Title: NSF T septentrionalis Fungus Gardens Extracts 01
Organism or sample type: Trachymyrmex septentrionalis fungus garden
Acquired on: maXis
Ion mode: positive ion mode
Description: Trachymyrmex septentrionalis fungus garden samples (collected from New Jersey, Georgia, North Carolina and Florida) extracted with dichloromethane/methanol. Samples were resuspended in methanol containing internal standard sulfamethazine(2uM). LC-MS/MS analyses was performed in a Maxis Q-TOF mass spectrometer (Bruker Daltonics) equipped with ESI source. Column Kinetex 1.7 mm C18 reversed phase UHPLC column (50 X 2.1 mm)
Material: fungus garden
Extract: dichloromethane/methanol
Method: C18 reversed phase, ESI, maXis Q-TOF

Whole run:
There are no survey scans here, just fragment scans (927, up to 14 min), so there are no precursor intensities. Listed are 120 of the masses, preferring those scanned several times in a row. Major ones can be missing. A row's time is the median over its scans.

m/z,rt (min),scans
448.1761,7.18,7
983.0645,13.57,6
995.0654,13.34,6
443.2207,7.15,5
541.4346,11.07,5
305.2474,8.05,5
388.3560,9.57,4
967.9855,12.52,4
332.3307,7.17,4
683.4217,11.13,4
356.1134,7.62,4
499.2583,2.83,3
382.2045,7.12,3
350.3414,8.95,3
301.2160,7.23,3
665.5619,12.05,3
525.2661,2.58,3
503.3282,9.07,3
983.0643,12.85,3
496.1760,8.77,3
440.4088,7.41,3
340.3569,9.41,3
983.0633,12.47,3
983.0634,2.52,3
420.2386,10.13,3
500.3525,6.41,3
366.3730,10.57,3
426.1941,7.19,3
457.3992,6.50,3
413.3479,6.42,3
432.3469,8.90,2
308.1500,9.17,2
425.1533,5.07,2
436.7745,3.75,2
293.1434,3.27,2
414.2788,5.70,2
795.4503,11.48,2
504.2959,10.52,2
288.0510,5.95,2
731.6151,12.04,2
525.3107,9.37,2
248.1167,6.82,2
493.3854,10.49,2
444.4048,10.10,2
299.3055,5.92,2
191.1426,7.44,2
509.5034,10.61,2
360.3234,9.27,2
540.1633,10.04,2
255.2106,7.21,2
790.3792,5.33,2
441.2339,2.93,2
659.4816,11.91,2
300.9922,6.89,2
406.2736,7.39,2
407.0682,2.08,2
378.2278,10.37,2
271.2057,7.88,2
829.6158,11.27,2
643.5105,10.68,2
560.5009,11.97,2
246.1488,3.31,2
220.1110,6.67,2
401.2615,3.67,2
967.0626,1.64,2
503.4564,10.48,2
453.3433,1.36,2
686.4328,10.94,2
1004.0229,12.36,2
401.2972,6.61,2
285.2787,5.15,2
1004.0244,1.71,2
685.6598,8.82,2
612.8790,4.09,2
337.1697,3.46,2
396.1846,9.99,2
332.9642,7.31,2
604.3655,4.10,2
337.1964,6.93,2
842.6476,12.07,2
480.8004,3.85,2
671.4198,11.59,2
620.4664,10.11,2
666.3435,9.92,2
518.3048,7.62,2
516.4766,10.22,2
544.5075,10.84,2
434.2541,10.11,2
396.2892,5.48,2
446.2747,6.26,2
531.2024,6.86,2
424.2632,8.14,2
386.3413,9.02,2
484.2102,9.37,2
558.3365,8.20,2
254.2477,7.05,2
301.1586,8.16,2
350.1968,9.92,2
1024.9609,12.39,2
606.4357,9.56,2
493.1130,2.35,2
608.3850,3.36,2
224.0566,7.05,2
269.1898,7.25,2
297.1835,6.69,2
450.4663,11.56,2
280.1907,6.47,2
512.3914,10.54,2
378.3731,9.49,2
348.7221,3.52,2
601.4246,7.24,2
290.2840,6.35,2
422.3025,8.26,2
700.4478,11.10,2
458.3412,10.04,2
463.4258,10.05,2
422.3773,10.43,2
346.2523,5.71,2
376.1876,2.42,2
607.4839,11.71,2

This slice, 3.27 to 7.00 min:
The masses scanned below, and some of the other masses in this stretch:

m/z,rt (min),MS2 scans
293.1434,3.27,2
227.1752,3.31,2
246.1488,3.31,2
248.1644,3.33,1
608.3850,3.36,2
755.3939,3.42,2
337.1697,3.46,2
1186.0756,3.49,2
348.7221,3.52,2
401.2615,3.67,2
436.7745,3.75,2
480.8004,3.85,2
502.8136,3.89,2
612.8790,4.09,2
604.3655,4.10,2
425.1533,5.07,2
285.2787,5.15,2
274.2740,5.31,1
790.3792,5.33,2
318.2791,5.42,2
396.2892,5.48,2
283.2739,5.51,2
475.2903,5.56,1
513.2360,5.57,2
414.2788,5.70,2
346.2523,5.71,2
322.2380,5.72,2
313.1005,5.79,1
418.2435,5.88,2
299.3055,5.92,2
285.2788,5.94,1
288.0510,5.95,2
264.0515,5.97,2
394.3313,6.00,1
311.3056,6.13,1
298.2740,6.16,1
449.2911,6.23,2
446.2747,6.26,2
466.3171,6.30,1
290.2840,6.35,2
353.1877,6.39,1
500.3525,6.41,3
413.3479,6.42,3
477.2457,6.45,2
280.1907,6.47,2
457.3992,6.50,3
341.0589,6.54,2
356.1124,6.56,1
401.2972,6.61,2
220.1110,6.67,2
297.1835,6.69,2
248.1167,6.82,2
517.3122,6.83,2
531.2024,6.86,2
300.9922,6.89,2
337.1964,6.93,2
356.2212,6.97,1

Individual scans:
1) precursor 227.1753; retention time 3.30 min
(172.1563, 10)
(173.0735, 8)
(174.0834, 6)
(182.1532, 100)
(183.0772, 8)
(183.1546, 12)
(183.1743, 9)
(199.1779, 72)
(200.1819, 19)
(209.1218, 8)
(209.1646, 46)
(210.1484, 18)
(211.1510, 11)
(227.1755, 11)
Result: Ion C12H23N2O2+, likely [M+H]+ of C12H22N2O2; structure open. Confidence 0.93.
Assigned peaks:
  182.1532: C11H20NO+ (CH3NO lost)
  209.1646: C12H21N2O+ (H2O lost)
  210.1484: C12H20NO2+ (NH3 lost)
  227.1755: C12H23N2O2+ (precursor)
Ranked candidates for C12H22N2O2 [M+H]+:
  0.15 1,4-diazacyclotetradecane-2,3-dione, O=C1NCCCCCCCCCCNC1=O
  0.08 Cyclo(L-leucyl-leucyl), CC(C)CC1NC(=O)C(CC(C)C)NC1=O
  0.03 Cyclo-(Leu-Ile), CCC(C)C1N=C(O)C(CC(C)C)N=C1O
  0.03 3-pentyl-6-propan-2-ylpiperazine-2,5-dione, CCCCCC1NC(=O)C(C(C)C)NC1=O
  0.71 other

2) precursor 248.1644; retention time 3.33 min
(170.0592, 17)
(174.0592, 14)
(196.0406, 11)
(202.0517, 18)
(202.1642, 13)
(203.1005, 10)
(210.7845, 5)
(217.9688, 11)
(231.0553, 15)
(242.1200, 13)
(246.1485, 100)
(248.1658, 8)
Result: Ion formula probably C15H22NO2+. Some main peaks are unassigned, so the spectrum may be mixed.

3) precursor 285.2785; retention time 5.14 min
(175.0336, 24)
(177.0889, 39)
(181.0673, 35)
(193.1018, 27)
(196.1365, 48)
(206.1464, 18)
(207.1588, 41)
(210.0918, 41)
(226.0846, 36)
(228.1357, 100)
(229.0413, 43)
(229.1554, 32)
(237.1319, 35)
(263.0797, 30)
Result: Ion formula probably C18H37O2+.

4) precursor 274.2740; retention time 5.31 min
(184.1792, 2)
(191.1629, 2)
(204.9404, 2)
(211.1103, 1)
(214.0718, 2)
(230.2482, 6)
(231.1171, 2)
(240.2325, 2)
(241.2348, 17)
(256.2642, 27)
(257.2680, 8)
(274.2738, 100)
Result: The ion is C16H36NO2+. Confidence 0.90.
Assigned peaks:
  230.2482: C14H32NO+ (C2H4O lost)
  240.2325: C15H30NO+
  256.2642: C16H34NO+ (H2O lost)
  274.2738: C16H36NO2+ (precursor)

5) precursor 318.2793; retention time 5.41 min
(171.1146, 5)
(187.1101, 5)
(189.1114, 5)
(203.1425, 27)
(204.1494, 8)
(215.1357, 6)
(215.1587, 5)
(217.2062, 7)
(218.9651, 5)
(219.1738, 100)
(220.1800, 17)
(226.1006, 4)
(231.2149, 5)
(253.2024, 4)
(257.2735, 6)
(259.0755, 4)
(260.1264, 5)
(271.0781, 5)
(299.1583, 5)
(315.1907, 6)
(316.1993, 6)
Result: The ion is C21H36NO+. Confidence 0.98.
Assigned peaks:
  203.1425: C14H19O+
  219.1738: C15H23O+ (C6H13N lost)

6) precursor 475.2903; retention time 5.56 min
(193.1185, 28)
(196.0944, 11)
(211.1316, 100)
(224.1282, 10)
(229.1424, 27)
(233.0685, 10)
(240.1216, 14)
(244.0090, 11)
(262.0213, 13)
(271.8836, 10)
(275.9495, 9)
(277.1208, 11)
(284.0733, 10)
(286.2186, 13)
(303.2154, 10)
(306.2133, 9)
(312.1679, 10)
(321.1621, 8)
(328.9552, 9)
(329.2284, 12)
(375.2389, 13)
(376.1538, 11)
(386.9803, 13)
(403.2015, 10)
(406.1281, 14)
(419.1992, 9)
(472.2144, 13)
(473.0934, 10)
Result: Ion formula probably C24H43O9+.

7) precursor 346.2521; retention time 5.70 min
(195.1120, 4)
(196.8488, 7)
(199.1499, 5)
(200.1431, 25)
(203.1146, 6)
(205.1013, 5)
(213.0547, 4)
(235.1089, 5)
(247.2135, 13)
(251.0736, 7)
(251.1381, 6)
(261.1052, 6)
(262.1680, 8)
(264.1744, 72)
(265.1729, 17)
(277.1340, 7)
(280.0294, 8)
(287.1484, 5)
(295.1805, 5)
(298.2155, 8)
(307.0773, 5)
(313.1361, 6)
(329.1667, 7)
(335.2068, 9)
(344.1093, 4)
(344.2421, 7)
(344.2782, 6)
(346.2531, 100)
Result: Ion formula probably C25H32N+. Confidence 0.79.
Assigned peaks:
  200.1431: C14H18N+
  205.1013: C16H13+
  264.1744: C19H22N+ (C6H10 lost)
  346.2531: C25H32N+ (precursor)

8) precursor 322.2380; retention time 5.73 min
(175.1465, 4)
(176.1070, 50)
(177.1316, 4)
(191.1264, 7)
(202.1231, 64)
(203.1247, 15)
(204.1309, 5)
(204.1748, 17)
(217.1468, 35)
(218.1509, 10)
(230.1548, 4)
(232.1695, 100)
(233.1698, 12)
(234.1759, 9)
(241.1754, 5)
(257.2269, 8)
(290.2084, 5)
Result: Ion C19H32NO3+, likely [M+H]+ of C19H31NO3; structure open. Confidence 0.77.
Assigned peaks:
  176.1070: C11H14NO+
  204.1748: C14H22N+
  217.1468: C14H19NO+•
  232.1695: C15H22NO+ (C4H10O2 lost)

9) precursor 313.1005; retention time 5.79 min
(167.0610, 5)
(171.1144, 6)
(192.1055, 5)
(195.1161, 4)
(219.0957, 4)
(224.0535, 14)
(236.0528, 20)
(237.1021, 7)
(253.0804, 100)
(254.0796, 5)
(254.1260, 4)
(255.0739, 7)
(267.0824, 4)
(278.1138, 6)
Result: Ion C17H17N2O2S+, likely [M+H]+ of C17H16N2O2S; structure open. Confidence 0.80.
Assigned peaks:
  167.0610: C11H7N2+
  195.1161: C15H15+
  224.0535: C14H10NS+ (C3H7NO2 lost)
  236.0528: C15H10NS+ (C2H7NO2 lost)
  237.1021: C15H13N2O+ (C2H4OS lost)
  253.0804: C15H13N2S+ (C2H4O2 lost)

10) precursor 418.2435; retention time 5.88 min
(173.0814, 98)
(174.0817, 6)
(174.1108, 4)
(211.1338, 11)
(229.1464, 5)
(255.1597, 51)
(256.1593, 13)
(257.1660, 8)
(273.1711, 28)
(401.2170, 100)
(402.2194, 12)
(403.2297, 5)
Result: The ion is C20H36NO8+. Confidence 0.93.
Assigned peaks:
  173.0814: C8H13O4+
  255.1597: C14H23O4+
  273.1711: C17H23NO2+•
  401.2170: C20H33O8+ (NH3 lost)

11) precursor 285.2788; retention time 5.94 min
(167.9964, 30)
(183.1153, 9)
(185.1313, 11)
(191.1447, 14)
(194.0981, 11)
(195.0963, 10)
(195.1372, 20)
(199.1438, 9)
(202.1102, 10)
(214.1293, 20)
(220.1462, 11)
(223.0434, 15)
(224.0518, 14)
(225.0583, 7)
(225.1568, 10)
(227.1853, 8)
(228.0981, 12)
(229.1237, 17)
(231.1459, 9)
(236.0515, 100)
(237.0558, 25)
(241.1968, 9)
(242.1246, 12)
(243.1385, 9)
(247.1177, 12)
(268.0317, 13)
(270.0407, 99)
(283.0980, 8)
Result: Ion formula probably C18H37O2+. Some main peaks are unassigned, so the spectrum may be mixed.

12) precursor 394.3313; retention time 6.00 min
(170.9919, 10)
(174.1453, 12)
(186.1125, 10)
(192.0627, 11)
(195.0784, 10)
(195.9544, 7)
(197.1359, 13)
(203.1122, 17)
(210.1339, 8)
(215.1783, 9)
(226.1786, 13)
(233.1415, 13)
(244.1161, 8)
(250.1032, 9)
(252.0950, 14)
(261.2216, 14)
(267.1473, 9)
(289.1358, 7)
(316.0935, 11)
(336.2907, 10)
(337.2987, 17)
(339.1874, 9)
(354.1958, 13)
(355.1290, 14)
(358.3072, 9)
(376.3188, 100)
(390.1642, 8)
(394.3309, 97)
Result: The ion is C24H44NO3+. Confidence 0.97.
Assigned peaks:
  186.1125: C9H16NO3+
  215.1783: C16H23+
  261.2216: C18H29O+
  336.2907: C21H38NO2+ (C3H6O lost)
  376.3188: C24H42NO2+ (H2O lost)
  394.3309: C24H44NO3+ (precursor)

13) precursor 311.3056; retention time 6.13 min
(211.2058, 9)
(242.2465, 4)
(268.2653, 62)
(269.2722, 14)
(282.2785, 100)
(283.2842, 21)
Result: The ion is C19H39N2O+. Another ion of the same compound would help confirm this. Confidence 0.95.
Assigned peaks:
  211.2058: C14H27O+
  242.2465: C15H32NO+ (C4H7N lost)
  282.2785: C18H36NO+ (CH3N lost)

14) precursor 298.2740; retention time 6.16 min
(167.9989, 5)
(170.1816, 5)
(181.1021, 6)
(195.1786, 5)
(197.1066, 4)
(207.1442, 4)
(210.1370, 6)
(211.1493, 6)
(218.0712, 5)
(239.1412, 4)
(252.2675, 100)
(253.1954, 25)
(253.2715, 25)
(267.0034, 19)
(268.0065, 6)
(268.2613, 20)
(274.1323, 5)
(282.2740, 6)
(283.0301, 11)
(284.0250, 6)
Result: The ion is C18H36NO2+.

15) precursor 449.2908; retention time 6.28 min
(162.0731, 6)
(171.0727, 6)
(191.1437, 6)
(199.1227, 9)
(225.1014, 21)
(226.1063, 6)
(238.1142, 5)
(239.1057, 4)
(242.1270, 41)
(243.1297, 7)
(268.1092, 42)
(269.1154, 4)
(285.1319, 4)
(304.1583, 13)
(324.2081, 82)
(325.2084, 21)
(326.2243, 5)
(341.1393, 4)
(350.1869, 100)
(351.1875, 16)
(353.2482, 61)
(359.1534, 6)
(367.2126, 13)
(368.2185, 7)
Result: Tentatively O=C(Nc1ccc(Cc2ccc(NC(=O)NC3CCCCC3)cc2)cc1)NC1CCCCC1 (C27H36N4O2, [M+H]+). Confidence 0.56.
Assigned peaks:
  191.1437: C13H19O+
  199.1227: C13H15N2+
  225.1014: C14H13N2O+
  239.1057: C16H15O2+
  350.1869: C21H24N3O2+ (C6H13N lost)
  353.2482: C24H33O2+ (C3H4N4 lost)
  367.2126: C21H27N4O2+ (C6H10 lost)
Ranked candidates for C27H36N4O2 [M+H]+:
  0.56 O=C(Nc1ccc(Cc2ccc(NC(=O)NC3CCCCC3)cc2)cc1)NC1CCCCC1
  0.44 other

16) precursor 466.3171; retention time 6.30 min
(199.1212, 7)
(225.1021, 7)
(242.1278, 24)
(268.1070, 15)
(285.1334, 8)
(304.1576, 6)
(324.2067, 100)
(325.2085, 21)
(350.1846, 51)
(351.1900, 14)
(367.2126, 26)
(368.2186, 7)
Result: Comes out with scan 15, and the two masses fit one molecule, C27H36N4O2, as [M+H]+ there and [M+NH4]+ here. The ion is then C27H40N5O2+.
Assigned peaks:
  225.1021: C14H13N2O+
  242.1278: C14H16N3O+
  268.1070: C15H14N3O2+
  285.1334: C15H17N4O2+
  324.2067: C20H26N3O+
  350.1846: C21H24N3O2+
  367.2126: C21H27N4O2+ (C6H13N lost)

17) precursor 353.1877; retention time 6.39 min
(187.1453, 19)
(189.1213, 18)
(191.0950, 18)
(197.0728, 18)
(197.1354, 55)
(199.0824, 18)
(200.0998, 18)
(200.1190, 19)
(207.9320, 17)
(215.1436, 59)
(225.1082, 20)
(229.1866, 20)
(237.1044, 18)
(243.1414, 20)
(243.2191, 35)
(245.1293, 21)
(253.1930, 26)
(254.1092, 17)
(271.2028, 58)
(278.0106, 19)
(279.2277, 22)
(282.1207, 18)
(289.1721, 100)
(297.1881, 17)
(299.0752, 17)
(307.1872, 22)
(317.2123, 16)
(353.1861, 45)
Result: Ion formula probably C20H30ClO3+. Some main peaks are unassigned, so the spectrum may be mixed.

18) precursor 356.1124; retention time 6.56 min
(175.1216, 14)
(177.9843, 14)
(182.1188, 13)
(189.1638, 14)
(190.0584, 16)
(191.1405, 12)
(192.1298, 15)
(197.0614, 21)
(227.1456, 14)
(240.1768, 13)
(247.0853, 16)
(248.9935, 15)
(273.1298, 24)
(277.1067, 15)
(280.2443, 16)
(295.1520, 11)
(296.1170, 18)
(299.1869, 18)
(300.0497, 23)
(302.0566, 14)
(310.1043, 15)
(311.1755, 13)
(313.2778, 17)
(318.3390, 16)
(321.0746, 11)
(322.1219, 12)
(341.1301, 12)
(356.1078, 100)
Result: Mass differences fit H2O + NH3 to 321.0746, C4H8 to 300.0497.

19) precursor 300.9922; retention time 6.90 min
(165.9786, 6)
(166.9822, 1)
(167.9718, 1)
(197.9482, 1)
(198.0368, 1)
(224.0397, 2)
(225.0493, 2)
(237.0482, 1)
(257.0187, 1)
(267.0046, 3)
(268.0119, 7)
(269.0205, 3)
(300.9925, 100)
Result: Ion C14H9N2S3+, likely [M+H]+ of C14H8N2S3; structure open. Confidence 0.98.
Assigned peaks:
  165.9786: C7H4NS2+
  198.0368: C12H8NS+
  224.0397: C13H8N2S+•
  237.0482: C14H9N2S+ (S2 lost)
  257.0187: C13H9N2S2+ (CS lost)
  268.0119: C14H8N2S2+•
  269.0205: C14H9N2S2+ (S lost)
  300.9925: C14H9N2S3+ (precursor)
Ranked candidates for C14H8N2S3 [M+H]+:
  0.04 1-isothiocyanato-4-(4-isothiocyanatophenyl)sulfanylbenzene, S=C=Nc1ccc(Sc2ccc(N=C=S)cc2)cc1
  0.03 2-(1,3-benzothiazol-2-ylsulfanyl)-1,3-benzothiazole, c1ccc2sc(Sc3nc4ccccc4s3)nc2c1
  0.03 1-isothiocyanato-2-(2-isothiocyanatophenyl)sulfanylbenzene, S=C=Nc1ccccc1Sc1ccccc1N=C=S
  0.03 3-(1,3-benzothiazol-2-yl)-1,3-benzothiazole-2-thione, S=c1sc2ccccc2n1-c1nc2ccccc2s1
  0.03 2-(4-isothiocyanatophenyl)sulfanyl-1,3-benzothiazole, S=C=Nc1ccc(Sc2nc3ccccc3s2)cc1
  0.84 other

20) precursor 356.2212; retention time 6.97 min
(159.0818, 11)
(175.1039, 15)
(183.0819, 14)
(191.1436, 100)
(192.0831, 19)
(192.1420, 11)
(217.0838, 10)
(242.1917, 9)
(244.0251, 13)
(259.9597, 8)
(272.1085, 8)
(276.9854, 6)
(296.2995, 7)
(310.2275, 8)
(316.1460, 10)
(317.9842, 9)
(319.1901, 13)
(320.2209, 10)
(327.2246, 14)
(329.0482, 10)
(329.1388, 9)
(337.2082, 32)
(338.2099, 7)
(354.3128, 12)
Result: Ion formula probably C22H30NO3+.

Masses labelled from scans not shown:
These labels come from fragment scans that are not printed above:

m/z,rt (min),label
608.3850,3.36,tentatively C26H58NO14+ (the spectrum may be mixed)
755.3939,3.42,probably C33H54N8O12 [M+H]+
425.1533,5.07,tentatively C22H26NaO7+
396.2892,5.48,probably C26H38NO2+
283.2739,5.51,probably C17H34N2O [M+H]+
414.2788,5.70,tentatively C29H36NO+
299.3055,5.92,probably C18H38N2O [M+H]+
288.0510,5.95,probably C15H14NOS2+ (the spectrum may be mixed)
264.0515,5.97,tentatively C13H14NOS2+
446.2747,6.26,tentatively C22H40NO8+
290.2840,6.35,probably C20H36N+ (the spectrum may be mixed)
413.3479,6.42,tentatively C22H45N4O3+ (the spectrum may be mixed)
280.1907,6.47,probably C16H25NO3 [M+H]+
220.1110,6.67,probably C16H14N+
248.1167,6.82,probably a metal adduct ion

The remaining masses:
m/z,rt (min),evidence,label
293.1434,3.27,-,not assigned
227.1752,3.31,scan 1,probably C12H22N2O2 [M+H]+
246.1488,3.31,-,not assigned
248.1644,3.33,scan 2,tentatively C15H22NO2+ (the spectrum may be mixed)
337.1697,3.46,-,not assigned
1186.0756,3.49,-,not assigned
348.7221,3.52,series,"probably an ethoxylated polymer, one of a series 44.026 Da apart in neutral mass"
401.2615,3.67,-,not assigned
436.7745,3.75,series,"probably an ethoxylated polymer, one of a series 44.026 Da apart in neutral mass"
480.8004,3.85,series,"probably an ethoxylated polymer, one of a series 44.026 Da apart in neutral mass"
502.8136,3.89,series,"probably an ethoxylated polymer, one of a series 44.026 Da apart in neutral mass"
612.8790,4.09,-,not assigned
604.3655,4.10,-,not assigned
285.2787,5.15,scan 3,tentatively C18H37O2+
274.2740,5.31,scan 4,C16H36NO2+
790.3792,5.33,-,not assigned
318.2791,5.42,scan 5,C21H36NO+
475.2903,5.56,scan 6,tentatively C24H43O9+
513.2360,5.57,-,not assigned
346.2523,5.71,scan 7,tentatively C25H32N+
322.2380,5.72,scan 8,probably C19H31NO3 [M+H]+
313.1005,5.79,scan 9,probably C17H16N2O2S [M+H]+
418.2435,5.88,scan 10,C20H36NO8+
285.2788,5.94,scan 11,tentatively C18H37O2+ (the spectrum may be mixed)
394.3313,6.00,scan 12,C24H44NO3+
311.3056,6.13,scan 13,probably C19H39N2O+
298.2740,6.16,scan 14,probably C18H36NO2+
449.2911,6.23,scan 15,"tentatively O=C(Nc1ccc(Cc2ccc(NC(=O)NC3CCCCC3)cc2)cc1)NC1CCCCC1, C27H36N4O2 [M+H]+, usually a lab contaminant"
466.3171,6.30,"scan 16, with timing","probably [M+NH4]+ of the molecule that gives 449.2911 (C27H36N4O2), usually a lab contaminant"
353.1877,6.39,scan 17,tentatively C20H30ClO3+ (the spectrum may be mixed)
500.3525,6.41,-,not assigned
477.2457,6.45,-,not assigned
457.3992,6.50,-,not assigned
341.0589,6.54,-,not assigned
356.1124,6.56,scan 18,not assigned
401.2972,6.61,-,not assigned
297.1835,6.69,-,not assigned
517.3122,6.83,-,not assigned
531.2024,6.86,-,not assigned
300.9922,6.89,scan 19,probably C14H8N2S3 [M+H]+
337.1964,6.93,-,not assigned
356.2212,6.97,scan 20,tentatively C22H30NO3+

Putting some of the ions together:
- At 6.23 min, 2 masses probably come from one molecule, tentatively O=C(Nc1ccc(Cc2ccc(NC(=O)NC3CCCCC3)cc2)cc1)NC1CCCCC1 (C27H36N4O2), usually a lab contaminant: 449.2911 [M+H]+ and 466.3171 [M+NH4]+.